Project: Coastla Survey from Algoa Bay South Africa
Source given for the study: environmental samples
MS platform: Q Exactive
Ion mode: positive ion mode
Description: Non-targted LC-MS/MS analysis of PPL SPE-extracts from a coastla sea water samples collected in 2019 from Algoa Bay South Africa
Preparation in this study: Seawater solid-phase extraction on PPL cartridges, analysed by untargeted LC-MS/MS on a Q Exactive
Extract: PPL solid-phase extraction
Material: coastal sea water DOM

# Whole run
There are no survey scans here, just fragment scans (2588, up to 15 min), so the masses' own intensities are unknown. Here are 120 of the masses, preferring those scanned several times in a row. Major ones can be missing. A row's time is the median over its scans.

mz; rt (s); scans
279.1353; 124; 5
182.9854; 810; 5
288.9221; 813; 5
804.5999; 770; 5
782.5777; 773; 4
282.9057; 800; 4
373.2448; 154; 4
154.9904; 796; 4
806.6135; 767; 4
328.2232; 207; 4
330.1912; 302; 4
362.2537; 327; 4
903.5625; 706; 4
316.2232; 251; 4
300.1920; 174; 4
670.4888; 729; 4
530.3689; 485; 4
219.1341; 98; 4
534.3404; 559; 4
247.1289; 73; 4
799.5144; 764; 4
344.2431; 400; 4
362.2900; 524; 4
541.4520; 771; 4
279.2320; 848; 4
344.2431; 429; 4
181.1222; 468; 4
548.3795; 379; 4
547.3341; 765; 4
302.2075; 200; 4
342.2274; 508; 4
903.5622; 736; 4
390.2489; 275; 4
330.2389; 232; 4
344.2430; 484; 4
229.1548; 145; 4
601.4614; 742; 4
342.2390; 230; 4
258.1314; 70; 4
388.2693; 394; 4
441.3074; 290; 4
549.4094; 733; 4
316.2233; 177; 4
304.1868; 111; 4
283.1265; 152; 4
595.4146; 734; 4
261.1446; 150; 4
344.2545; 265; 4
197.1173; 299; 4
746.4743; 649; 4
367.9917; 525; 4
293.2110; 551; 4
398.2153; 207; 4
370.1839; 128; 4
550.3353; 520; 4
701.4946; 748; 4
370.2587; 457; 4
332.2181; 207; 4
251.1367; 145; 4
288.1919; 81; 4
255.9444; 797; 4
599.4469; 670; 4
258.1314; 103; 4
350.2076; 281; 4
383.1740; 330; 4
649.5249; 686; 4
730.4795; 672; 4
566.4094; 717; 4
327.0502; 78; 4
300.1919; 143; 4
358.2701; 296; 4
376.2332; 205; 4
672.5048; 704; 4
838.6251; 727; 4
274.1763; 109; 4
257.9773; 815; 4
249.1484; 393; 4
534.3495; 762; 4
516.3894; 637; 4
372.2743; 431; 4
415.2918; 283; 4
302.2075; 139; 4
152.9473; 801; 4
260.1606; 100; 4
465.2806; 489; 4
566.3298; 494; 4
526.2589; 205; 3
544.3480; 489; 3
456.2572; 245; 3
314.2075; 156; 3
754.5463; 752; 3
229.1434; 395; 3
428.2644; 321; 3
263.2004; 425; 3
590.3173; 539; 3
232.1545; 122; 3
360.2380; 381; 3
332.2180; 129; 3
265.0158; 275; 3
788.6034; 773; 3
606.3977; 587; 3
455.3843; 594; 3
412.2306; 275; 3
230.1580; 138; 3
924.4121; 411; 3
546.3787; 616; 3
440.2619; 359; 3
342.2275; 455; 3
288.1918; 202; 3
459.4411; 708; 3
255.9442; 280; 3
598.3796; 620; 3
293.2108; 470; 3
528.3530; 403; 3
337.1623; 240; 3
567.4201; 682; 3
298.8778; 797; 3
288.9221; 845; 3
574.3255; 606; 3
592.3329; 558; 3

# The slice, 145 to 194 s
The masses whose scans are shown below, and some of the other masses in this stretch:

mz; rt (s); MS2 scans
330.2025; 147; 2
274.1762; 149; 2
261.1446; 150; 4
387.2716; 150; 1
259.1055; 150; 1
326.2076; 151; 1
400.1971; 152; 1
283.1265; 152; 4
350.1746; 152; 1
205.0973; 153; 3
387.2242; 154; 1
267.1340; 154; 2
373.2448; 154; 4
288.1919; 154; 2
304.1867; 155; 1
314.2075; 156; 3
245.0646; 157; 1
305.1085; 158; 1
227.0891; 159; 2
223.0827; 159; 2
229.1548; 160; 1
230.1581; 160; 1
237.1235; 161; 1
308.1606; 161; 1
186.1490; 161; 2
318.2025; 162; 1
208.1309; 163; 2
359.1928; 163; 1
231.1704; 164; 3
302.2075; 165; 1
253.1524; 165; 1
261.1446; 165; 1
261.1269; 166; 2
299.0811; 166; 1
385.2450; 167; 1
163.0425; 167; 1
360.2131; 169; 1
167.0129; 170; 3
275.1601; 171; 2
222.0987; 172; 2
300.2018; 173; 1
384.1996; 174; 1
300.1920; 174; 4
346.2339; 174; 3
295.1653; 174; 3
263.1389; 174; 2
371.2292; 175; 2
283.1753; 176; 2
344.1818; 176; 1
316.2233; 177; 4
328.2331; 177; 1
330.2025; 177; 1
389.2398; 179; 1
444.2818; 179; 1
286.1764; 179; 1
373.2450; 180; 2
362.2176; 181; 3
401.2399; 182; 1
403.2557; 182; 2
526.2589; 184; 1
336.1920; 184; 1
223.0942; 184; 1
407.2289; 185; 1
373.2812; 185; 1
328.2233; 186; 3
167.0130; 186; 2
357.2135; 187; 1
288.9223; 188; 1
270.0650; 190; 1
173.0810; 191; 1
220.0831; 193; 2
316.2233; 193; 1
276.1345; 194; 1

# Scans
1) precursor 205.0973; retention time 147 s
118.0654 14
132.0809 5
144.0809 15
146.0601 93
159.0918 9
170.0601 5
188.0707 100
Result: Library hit: Tryptophan; C11H12N2O2; [M+H]+; NC(Cc1c[nH]c2ccccc12)C(=O)O. Ambiguous: O=C(O)CNCc1c[nH]c2ccccc12 fits too. Compound class: Indoles and derivatives.
Peak formulas, by exact mass: 118.0654: C8H8N+; 132.0809: C9H10N+; 144.0809: C10H10N+; 146.0601: C9H8NO+; 159.0918: C10H11N2+; 170.0601: C11H8NO+; 188.0707: C11H10NO2+

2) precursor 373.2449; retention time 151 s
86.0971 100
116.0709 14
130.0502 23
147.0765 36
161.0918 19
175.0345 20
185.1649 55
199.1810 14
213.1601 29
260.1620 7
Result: Ion C17H33N4O5+, likely [M+H]+ of C17H32N4O5; structure open. Estimated probability 0.95.
Peak formulas, by exact mass: 86.0971: C5H12N+; 116.0709: C5H10NO2+; 130.0502: C5H8NO3+; 147.0765: C5H11N2O3+; 161.0918: C6H13N2O3+; 175.0345: C5H7N2O5+; 185.1649: C10H21N2O+; 199.1810: C11H23N2O+; 213.1601: C11H21N2O2+

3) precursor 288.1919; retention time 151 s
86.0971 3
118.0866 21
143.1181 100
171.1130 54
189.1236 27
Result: Ion C13H26N3O4+, likely [M+H]+ of C13H25N3O4; structure open. Estimated probability 0.91.
Chance of each structure for C13H25N3O4 [M+H]+: Gly-Ile-Val, CCC(C)C(NC(=O)CN)C(=O)NC(C(=O)O)C(C)C, p=0.23; Gly-Leu-Val, CC(C)CC(NC(=O)CN)C(=O)NC(C(=O)O)C(C)C, p=0.07; something else, p=0.70
Peak formulas, by exact mass: 118.0866: C5H12NO2+; 143.1181: C7H15N2O+; 171.1130: C8H15N2O2+; 189.1236: C8H17N2O3+

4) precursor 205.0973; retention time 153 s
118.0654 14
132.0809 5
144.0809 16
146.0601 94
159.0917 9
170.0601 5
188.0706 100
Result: [M+H]+ of Tryptophan (C11H12N2O2); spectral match. NC(Cc1c[nH]c2ccccc12)C(=O)O Ambiguous: O=C(O)CNCc1c[nH]c2ccccc12 fits too. (Indoles and derivatives).
Peak formulas, by exact mass: 118.0654: C8H8N+; 132.0809: C9H10N+; 144.0809: C10H10N+; 146.0601: C9H8NO+; 159.0917: C10H11N2+; 170.0601: C11H8NO+; 188.0706: C11H10NO2+

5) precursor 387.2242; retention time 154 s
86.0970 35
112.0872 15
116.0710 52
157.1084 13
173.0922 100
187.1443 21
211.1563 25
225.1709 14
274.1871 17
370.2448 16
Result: Ion C17H31N4O6+, likely [M+H]+ of C17H30N4O6; structure open. Estimated probability 0.74.
Chance of each structure for C17H30N4O6 [M+H]+: CCC(C)C(NC(=O)C(N)C(C)O)C(=O)NCC(=O)N1CCCC1C(=O)O (in silico), p=0.04; CC(C)CC(N)C(=O)NC(C(=O)NCC(=O)N1CCCC1C(=O)O)C(C)O (in silico), p=0.03; CCC(C)C(N)C(=O)NC(C(=O)NCC(=O)N1CCCC1C(=O)O)C(C)O (in silico), p=0.03; something else, p=0.90
Peak formulas, by exact mass: 86.0970: C5H12N+; 112.0872: C5H10N3+; 116.0710: C5H10NO2+; 157.1084: C6H13N4O+; 173.0922: C7H13N2O3+; 187.1443: C9H19N2O2+; 211.1563: C10H19N4O+; 225.1709: C11H21N4O+

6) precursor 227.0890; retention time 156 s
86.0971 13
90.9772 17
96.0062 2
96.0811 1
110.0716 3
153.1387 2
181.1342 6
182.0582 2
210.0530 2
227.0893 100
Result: Fragments with one fitting formula: 110.0716 C5H8N3+, 96.0811 C6H10N+. Commonly read as 110.0716 (histidine immonium), though other structures fit.

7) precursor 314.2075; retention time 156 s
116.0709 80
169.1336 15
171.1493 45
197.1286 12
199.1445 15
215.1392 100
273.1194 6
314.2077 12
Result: Ion C15H28N3O4+, likely [M+H]+ of C15H27N3O4; structure open. Estimated probability 0.98.
Peak formulas, by exact mass: 116.0709: C5H10NO2+; 169.1336: C9H17N2O+; 171.1493: C9H19N2O+; 197.1286: C10H17N2O2+; 199.1445: C10H19N2O2+; 215.1392: C10H19N2O3+; 314.2077: C15H28N3O4+ (precursor)

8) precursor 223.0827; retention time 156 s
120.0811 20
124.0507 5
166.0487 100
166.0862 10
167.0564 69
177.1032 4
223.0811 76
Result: [M+H]+ of C9H10N4O3; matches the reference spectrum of CCC(O)c1cnc2[nH]c(=O)[nH]c(=O)c2n1.
Peak formulas, by exact mass: 124.0507: C5H6N3O+; 166.0487: C6H6N4O2+•; 167.0564: C6H7N4O2+; 223.0811: C9H11N4O3+ (precursor)

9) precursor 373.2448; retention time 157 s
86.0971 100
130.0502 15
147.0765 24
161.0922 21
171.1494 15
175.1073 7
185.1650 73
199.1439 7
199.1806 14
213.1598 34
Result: Ion C17H33N4O5+, likely [M+H]+ of C17H32N4O5; structure open. Estimated probability 0.93. Class: Polypeptides.
Chance of each structure for C17H32N4O5 [M+H]+: CCC(C)C(NC(=O)C(N)C(C)C)C(=O)NC(C)C(=O)NC(C)C(=O)O (in silico), p=0.15; something else, p=0.85
Peak formulas, by exact mass: 86.0971: C5H12N+; 130.0502: C5H8NO3+; 147.0765: C5H11N2O3+; 161.0922: C6H13N2O3+; 171.1494: C9H19N2O+; 175.1073: C7H15N2O3+; 185.1650: C10H21N2O+; 199.1439: C10H19N2O2+; 199.1806: C11H23N2O+; 213.1598: C11H21N2O2+

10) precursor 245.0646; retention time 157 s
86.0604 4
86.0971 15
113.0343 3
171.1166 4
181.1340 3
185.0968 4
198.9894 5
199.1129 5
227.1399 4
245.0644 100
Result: Comes out with scan 8, and the two masses fit one molecule, C9H10N4O3, as [M+H]+ there and [M+Na]+ here. That would make the ion C9H10N4NaO3+.

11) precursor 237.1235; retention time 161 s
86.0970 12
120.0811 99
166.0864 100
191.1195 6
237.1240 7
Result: Ion C12H17N2O3+, likely [M+H]+ of C12H16N2O3; structure open. Estimated probability 0.98. Class: Carboxylic acids and derivatives.
Chance of each structure for C12H16N2O3 [M+H]+: Ala-phe, CC(N)C(=O)NC(Cc1ccccc1)C(=O)O, p=0.30; something else, p=0.70
Peak formulas, by exact mass: 86.0970: C5H12N+; 120.0811: C8H10N+; 166.0864: C9H12NO2+; 237.1240: C12H17N2O3+ (precursor)

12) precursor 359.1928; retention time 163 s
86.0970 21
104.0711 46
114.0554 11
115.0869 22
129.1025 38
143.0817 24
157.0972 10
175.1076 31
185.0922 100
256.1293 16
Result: Ion C15H27N4O6+, likely [M+H]+ of C15H26N4O6; structure open. Estimated probability 0.82. Class: Carboxylic acids and derivatives.
Chance of each structure for C15H26N4O6 [M+H]+: COC(=O)C(C)NC(=O)C(C)NC(=O)C(C)NC(=O)C(C)NC(C)=O, p=0.34; prolylaspartyllysine, NCCCCC(NC(=O)C(CC(=O)O)NC(=O)C1CCCN1)C(=O)O, p=0.05; something else, p=0.61
Peak formulas, by exact mass: 86.0970: C5H12N+; 104.0711: C4H10NO2+; 114.0554: C5H8NO2+; 115.0869: C5H11N2O+; 129.1025: C6H13N2O+; 143.0817: C6H11N2O2+; 157.0972: C7H13N2O2+; 175.1076: C7H15N2O3+; 185.0922: C8H13N2O3+; 256.1293: C11H18N3O4+

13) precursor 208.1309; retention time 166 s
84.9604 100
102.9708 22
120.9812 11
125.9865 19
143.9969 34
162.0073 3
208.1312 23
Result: Ion formula C10H19NNaO2+; adduct and structure open. Another ion of the same compound would help confirm this. Some main peaks are unassigned, so the spectrum may be mixed.

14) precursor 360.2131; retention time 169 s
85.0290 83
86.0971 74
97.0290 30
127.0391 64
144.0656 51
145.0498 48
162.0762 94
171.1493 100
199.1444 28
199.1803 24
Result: Tentative composition C16H30N3O6+. The call may need more than this one scan. Estimated probability 0.54.
Peak formulas, by exact mass: 85.0290: C4H5O2+; 86.0971: C5H12N+; 97.0290: C5H5O2+; 127.0391: C6H7O3+; 144.0656: C6H10NO3+; 145.0498: C6H9O4+; 162.0762: C6H12NO4+; 171.1493: C9H19N2O+; 199.1444: C10H19N2O2+; 199.1803: C11H23N2O+

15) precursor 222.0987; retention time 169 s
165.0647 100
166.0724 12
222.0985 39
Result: [M+H]+ of C9H11N5O2; best candidate, uncertain: Isosepiapterin, CCC(=O)C1=Nc2c([nH]c(N)nc2=O)NC1. Estimated probability 0.54. Class: Pteridines and derivatives.
Chance of each structure: Isosepiapterin, CCC(=O)C1=Nc2c([nH]c(N)nc2=O)NC1 as [M+H]+, p=0.54; Dihydrobiopterin, CC(O)C(O)C1=Nc2c([nH]c(N)nc2=O)NC1 as [M+H-H2O]+, p=0.03; something else, p=0.43
Peak formulas, by exact mass: 165.0647: C6H7N5O+•; 166.0724: C6H8N5O+; 222.0985: C9H12N5O2+ (precursor)

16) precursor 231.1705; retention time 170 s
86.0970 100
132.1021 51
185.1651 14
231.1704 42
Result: Ion C11H23N2O3+, likely [M+H]+ of C11H22N2O3; structure open. Estimated probability 0.98. Class: Carboxylic acids and derivatives.
Chance of each structure for C11H22N2O3 [M+H]+: Valylleucine, CC(C)CC(NC(=O)C(N)C(C)C)C(=O)O, p=0.25; ValylIsoleucine, CCC(C)C(NC(=O)C(N)C(C)C)C(=O)O, p=0.11; Leucylvaline, CC(C)CC(N)C(=O)NC(C(=O)O)C(C)C, p=0.04; something else, p=0.60
Peak formulas, by exact mass: 86.0970: C5H12N+; 132.1021: C6H14NO2+; 185.1651: C10H21N2O+; 231.1704: C11H23N2O3+ (precursor)

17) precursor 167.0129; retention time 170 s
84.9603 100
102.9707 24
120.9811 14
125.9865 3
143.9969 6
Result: Likely inorganic or metal-containing ion. Estimated probability 0.80.

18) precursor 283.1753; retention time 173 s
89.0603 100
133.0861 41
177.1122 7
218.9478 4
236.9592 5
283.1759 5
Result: [M+H]+, C12H26O7, OCCOCCOCCOCCOCCOCCO, Hexaethylene glycol [level 2]. Class: Organic oxygen compounds > Organooxygen compounds.
Peak formulas, by exact mass: 89.0603: C4H9O2+ from *CCOCCO; 133.0861: C6H13O3+ from *CCOCCOCCO; 177.1122: C8H17O4+ from *CCOCCOCCOCCO; 283.1759: C12H27O7+ (precursor)

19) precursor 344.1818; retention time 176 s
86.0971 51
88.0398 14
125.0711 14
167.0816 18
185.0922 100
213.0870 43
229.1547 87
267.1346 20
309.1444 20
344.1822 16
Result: Tentatively Asp-Pro-Ile, CCC(C)C(NC(=O)C1CCCN1C(=O)C(N)CC(=O)O)C(=O)O or a related isomer (C15H25N3O6, [M+H]+). Estimated probability 0.52.
Chance of each structure for C15H25N3O6 [M+H]+: Asp-Pro-Ile, CCC(C)C(NC(=O)C1CCCN1C(=O)C(N)CC(=O)O)C(=O)O, p=0.34; Asp-Pro-Leu, CC(C)CC(NC(=O)C1CCCN1C(=O)C(N)CC(=O)O)C(=O)O, p=0.16; something else, p=0.50
Peak formulas, by exact mass: 86.0971: C5H12N+; 88.0398: C3H6NO2+; 125.0711: C6H9N2O+; 167.0816: C8H11N2O2+; 185.0922: C8H13N2O3+; 213.0870: C9H13N2O4+; 229.1547: C11H21N2O3+; 267.1346: C13H19N2O4+; 309.1444: C15H21N2O5+; 344.1822: C15H26N3O6+ (precursor)

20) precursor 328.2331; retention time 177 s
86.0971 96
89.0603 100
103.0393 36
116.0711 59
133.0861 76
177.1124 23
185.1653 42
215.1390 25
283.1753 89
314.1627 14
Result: Tentative composition C14H34NO7+. Estimated probability 0.70.
Peak formulas, by exact mass: 89.0603: C4H9O2+; 103.0393: C4H7O3+; 133.0861: C6H13O3+; 177.1124: C8H17O4+; 283.1753: C12H27O7+

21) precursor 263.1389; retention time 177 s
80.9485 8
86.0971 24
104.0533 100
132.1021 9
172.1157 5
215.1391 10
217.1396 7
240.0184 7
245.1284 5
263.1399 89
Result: Ion formula C14H19N2O3+; adduct and structure open. A better scan would help confirm this.

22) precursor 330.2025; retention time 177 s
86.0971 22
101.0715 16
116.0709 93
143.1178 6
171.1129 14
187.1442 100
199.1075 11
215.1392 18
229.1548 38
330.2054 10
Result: Tentatively Thr-Pro-Ile, CCC(C)C(NC(=O)C1CCCN1C(=O)C(N)C(C)O)C(=O)O or a related isomer (C15H27N3O5, [M+H]+). Estimated probability 0.52.
Chance of each structure for C15H27N3O5 [M+H]+: Thr-Pro-Ile, CCC(C)C(NC(=O)C1CCCN1C(=O)C(N)C(C)O)C(=O)O, p=0.42; Thr-Pro-Leu, CC(C)CC(NC(=O)C1CCCN1C(=O)C(N)C(C)O)C(=O)O, p=0.17; something else, p=0.41
Peak formulas, by exact mass: 86.0971: C5H12N+; 101.0715: C4H9N2O+; 116.0709: C5H10NO2+; 143.1178: C7H15N2O+; 171.1129: C8H15N2O2+; 187.1442: C9H19N2O2+; 199.1075: C9H15N2O3+; 215.1392: C10H19N2O3+; 229.1548: C11H21N2O3+; 330.2054: C15H28N3O5+ (precursor)

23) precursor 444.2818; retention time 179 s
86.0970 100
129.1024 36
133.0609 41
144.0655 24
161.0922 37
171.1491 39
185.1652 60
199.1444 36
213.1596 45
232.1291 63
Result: Ion C20H38N5O6+, likely [M+H]+ of C20H37N5O6; structure open. Estimated probability 0.79.
Chance of each structure for C20H37N5O6 [M+H]+: CC(C)CC(N)C(=O)NC(C(=O)NC(C(=O)NC(CC(N)=O)C(=O)O)C(C)C)C(C)C (in silico), p=0.08; CC(C)CC(NC(=O)C(N)C(C)C)C(=O)NC(C(=O)NC(CC(N)=O)C(=O)O)C(C)C, p=0.08; CCC(C)C(NC(=O)C(NC(=O)C(N)C(C)C)C(C)C)C(=O)NC(CC(N)=O)C(=O)O, p=0.03; something else, p=0.81
Peak formulas, by exact mass: 86.0970: C5H12N+; 129.1024: C6H13N2O+; 133.0609: C4H9N2O3+; 144.0655: C6H10NO3+; 161.0922: C6H13N2O3+; 171.1491: C9H19N2O+; 185.1652: C10H21N2O+; 199.1444: C10H19N2O2+; 213.1596: C11H21N2O2+; 232.1291: C9H18N3O4+

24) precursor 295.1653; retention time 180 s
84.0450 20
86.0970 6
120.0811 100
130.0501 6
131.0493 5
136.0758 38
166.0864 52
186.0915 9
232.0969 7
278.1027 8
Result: Ion C15H23N2O4+, likely [M+H]+ of C15H22N2O4; structure open. Estimated probability 0.97. Class: Carboxylic acids and derivatives.
Chance of each structure for C15H22N2O4 [M+H]+: H-Tyr-Ile-OH, CCC(C)C(NC(=O)C(N)Cc1ccc(O)cc1)C(=O)O, p=0.14; H-Tyr-Leu-OH, CC(C)CC(NC(=O)C(N)Cc1ccc(O)cc1)C(=O)O, p=0.13; something else, p=0.73
Peak formulas, by exact mass: 84.0450: C4H6NO+; 86.0970: C5H12N+; 120.0811: C8H10N+; 130.0501: C5H8NO3+; 131.0493: C9H7O+; 136.0758: C8H10NO+; 166.0864: C9H12NO2+; 186.0915: C12H12NO+; 232.0969: C13H14NO3+

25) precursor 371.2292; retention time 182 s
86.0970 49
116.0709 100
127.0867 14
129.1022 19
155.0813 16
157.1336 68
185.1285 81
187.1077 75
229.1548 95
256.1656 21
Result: Ion C17H31N4O5+, likely [M+H]+ of C17H30N4O5; structure open. Estimated probability 0.83.
Peak formulas, by exact mass: 86.0970: C5H12N+; 116.0709: C5H10NO2+; 127.0867: C6H11N2O+; 129.1022: C6H13N2O+; 155.0813: C7H11N2O2+; 157.1336: C8H17N2O+; 185.1285: C9H17N2O2+; 187.1077: C8H15N2O3+; 229.1548: C11H21N2O3+; 256.1656: C12H22N3O3+

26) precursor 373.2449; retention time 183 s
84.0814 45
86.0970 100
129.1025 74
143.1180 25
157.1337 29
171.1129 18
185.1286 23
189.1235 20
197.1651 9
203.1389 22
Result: Ion C17H33N4O5+, likely [M+H]+ of C17H32N4O5; structure open. Estimated probability 0.89.
Peak formulas, by exact mass: 84.0814: C5H10N+; 86.0970: C5H12N+; 129.1025: C6H13N2O+; 143.1180: C7H15N2O+; 157.1337: C8H17N2O+; 171.1129: C8H15N2O2+; 185.1286: C9H17N2O2+; 189.1235: C8H17N2O3+; 197.1651: C11H21N2O+; 203.1389: C9H19N2O3+

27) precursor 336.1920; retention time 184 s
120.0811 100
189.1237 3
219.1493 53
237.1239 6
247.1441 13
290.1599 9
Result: Tentatively Phe-Val-Ala, CC(NC(=O)C(NC(=O)C(N)Cc1ccccc1)C(C)C)C(=O)O or a related isomer (C17H25N3O4, [M+H]+). Estimated probability 0.50.
Chance of each structure for C17H25N3O4 [M+H]+: Phe-Val-Ala, CC(NC(=O)C(NC(=O)C(N)Cc1ccccc1)C(C)C)C(=O)O, p=0.38; something else, p=0.62
Peak formulas, by exact mass: 120.0811: C8H10N+; 219.1493: C13H19N2O+; 237.1239: C12H17N2O3+; 247.1441: C14H19N2O2+

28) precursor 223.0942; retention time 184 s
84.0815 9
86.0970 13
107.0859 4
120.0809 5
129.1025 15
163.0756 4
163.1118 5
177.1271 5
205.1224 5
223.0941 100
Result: Fragments with one fitting formula: 129.1025 C6H13N2O+, 120.0809 C8H10N+, 107.0859 C8H11+, 86.0970 C5H12N+. Commonly read as 120.0809 (phenylalanine immonium), 86.0970 (leucine or isoleucine immonium), though other structures fit. Formula candidates: C8H19N2OS2+ 0.11.

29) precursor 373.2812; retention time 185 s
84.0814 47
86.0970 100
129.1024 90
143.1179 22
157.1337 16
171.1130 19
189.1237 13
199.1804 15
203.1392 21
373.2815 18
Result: Tentatively Leu-Lys-Leu, CC(C)CC(N)C(=O)NC(CCCCN)C(=O)NC(CC(C)C)C(=O)O or a related isomer (C18H36N4O4, [M+H]+). Estimated probability 0.52.
Peak formulas, by exact mass: 84.0814: C5H10N+; 86.0970: C5H12N+; 129.1024: C6H13N2O+; 143.1179: C7H15N2O+; 157.1337: C8H17N2O+; 171.1130: C8H15N2O2+; 189.1237: C8H17N2O3+; 199.1804: C11H23N2O+; 203.1392: C9H19N2O3+; 373.2815: C18H37N4O4+ (precursor)

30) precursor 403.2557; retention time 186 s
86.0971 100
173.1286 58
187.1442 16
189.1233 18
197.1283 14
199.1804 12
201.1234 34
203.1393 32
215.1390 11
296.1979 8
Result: Tentative composition C18H35N4O6+. Estimated probability 0.60.
Peak formulas, by exact mass: 86.0971: C5H12N+; 173.1286: C8H17N2O2+; 187.1442: C9H19N2O2+; 189.1233: C8H17N2O3+; 197.1283: C10H17N2O2+; 199.1804: C11H23N2O+; 201.1234: C9H17N2O3+; 203.1393: C9H19N2O3+; 215.1390: C10H19N2O3+; 296.1979: C15H26N3O3+

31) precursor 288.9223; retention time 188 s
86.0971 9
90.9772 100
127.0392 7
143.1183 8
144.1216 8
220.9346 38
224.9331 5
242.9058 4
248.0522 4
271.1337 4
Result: Fragments with one fitting formula: 86.0971 C5H12N+.

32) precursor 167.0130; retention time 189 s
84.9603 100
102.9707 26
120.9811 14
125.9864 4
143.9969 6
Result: Likely inorganic or metal-containing ion. Estimated probability 0.80.

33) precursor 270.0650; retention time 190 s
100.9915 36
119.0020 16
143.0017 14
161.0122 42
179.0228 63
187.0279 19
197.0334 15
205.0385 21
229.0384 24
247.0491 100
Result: Reads as calcium adduct ion (CaC10H16NO5+). Estimated probability 0.91.

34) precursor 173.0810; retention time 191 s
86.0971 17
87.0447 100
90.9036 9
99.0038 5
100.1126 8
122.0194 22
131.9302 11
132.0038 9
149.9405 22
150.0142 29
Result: Possibly a dimer of the ion at 87.0447. Fragments with one fitting formula: 87.0447 C4H7O2+.

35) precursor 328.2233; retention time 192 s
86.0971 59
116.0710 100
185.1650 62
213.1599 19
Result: Ion C16H30N3O4+, likely [M+H]+ of C16H29N3O4; structure open. Estimated probability 0.98. Class: Carboxylic acids and derivatives.
Chance of each structure for C16H29N3O4 [M+H]+: Ile-Val-Pro, CCC(C)C(N)C(=O)NC(C(=O)N1CCCC1C(=O)O)C(C)C, p=0.10; Val-Ile-Pro, CCC(C)C(NC(=O)C(N)C(C)C)C(=O)N1CCCC1C(=O)O, p=0.08; Leu-Val-Pro, CC(C)CC(N)C(=O)NC(C(=O)N1CCCC1C(=O)O)C(C)C, p=0.06; Val-Leu-Pro, CC(C)CC(NC(=O)C(N)C(C)C)C(=O)N1CCCC1C(=O)O, p=0.04; something else, p=0.72
Peak formulas, by exact mass: 86.0971: C5H12N+; 116.0710: C5H10NO2+; 185.1650: C10H21N2O+; 213.1599: C11H21N2O2+

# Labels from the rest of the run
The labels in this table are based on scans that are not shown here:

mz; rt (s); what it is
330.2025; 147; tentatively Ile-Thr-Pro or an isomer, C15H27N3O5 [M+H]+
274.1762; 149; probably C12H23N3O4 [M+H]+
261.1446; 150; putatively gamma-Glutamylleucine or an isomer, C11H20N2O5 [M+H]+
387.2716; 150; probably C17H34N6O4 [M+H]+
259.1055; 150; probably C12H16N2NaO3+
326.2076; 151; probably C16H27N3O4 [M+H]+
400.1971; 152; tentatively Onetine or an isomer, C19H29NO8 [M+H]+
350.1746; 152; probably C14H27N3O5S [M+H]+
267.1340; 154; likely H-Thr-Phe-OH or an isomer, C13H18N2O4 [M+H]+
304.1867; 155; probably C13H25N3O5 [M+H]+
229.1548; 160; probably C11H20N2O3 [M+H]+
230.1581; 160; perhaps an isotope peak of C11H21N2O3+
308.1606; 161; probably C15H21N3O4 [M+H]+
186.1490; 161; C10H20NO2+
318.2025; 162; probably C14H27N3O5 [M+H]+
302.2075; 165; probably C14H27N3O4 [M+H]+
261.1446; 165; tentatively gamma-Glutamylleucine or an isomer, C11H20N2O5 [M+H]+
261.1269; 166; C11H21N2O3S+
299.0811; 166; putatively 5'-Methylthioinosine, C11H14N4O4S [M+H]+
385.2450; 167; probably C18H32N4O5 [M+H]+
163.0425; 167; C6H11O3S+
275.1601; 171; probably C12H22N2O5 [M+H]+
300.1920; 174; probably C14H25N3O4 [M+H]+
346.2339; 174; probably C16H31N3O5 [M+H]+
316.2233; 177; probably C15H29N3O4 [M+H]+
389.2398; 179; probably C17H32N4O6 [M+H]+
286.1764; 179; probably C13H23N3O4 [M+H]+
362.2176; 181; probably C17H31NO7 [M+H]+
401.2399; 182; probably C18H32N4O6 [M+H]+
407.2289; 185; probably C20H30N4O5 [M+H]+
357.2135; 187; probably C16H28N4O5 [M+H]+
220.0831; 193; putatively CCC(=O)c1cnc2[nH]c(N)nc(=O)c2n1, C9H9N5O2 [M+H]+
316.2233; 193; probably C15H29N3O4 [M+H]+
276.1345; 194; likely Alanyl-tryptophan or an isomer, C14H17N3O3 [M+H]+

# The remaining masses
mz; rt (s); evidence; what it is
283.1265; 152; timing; probably [M+Na]+ of the molecule that gives 261.1446 (putatively gamma-Glutamylleucine or an isomer)
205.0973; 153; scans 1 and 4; putatively Tryptophan or an isomer, C11H12N2O2 [M+H]+
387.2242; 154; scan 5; probably C17H30N4O6 [M+H]+
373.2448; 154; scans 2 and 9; probably C17H32N4O5 [M+H]+
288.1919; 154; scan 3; probably C13H25N3O4 [M+H]+
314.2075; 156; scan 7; probably C15H27N3O4 [M+H]+
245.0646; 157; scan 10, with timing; probably [M+Na]+ of the molecule that gives 223.0827 (putatively CCC(O)c1cnc2[nH]c(=O)[nH]c(=O)c2n1)
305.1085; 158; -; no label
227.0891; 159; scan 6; no label
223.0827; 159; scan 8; putatively CCC(O)c1cnc2[nH]c(=O)[nH]c(=O)c2n1, C9H10N4O3 [M+H]+
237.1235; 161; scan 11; probably C12H16N2O3 [M+H]+
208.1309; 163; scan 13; probably C10H19NNaO2+ (the spectrum may be mixed)
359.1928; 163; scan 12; probably C15H26N4O6 [M+H]+
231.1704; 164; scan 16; probably C11H22N2O3 [M+H]+
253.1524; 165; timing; probably [M+Na]+ of the molecule that gives 231.1704 (C11H22N2O3)
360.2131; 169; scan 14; tentatively C16H30N3O6+
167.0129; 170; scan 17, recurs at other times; probably an inorganic or metal-containing ion (perhaps background, or a peak's tail)
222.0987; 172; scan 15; tentatively Isosepiapterin, C9H11N5O2 [M+H]+
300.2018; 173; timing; probably [M+NH4]+ of the molecule that gives 283.1753 (putatively Hexaethylene glycol), usually a lab contaminant
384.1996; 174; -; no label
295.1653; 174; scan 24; probably C15H22N2O4 [M+H]+
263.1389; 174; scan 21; probably C14H19N2O3+
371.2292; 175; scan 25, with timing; probably [M+H-H2O]+ of the molecule that gives 389.2398 (C17H32N4O6)
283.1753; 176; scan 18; putatively Hexaethylene glycol, C12H26O7 [M+H]+, usually a lab contaminant
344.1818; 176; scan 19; tentatively Asp-Pro-Ile or an isomer, C15H25N3O6 [M+H]+
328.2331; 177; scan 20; tentatively C14H34NO7+
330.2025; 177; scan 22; tentatively Thr-Pro-Ile or an isomer, C15H27N3O5 [M+H]+
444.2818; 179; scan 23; probably C20H37N5O6 [M+H]+
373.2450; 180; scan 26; probably C17H32N4O5 [M+H]+
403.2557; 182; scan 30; tentatively C18H35N4O6+
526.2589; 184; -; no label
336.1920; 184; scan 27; tentatively Phe-Val-Ala or an isomer, C17H25N3O4 [M+H]+
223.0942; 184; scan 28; no label
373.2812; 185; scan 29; tentatively Leu-Lys-Leu or an isomer, C18H36N4O4 [M+H]+
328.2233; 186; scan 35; probably C16H29N3O4 [M+H]+
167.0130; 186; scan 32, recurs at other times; probably an inorganic or metal-containing ion (perhaps background, or a peak's tail)
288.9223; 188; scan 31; no label
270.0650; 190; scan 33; probably a calcium adduct ion
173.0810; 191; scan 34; no label

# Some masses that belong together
- At 150 s, 2 masses probably come from one molecule, putatively gamma-Glutamylleucine or an isomer (C11H20N2O5): 261.1446 [M+H]+ and 283.1265 [M+Na]+.
- At 159 s, 2 masses probably come from one molecule, putatively CCC(O)c1cnc2[nH]c(=O)[nH]c(=O)c2n1 (C9H10N4O3): 223.0827 [M+H]+ and 245.0646 [M+Na]+.
- At 164 s, 2 masses probably come from one molecule, C11H22N2O3: 231.1704 [M+H]+ and 253.1524 [M+Na]+.
- At 176 s, 2 masses probably come from one molecule, putatively Hexaethylene glycol (C12H26O7), usually a lab contaminant: 283.1753 [M+H]+ and 300.2018 [M+NH4]+.
- At 179 s, 2 masses probably come from one molecule, C17H32N4O6: 389.2398 [M+H]+ and 371.2292 [M+H-H2O]+.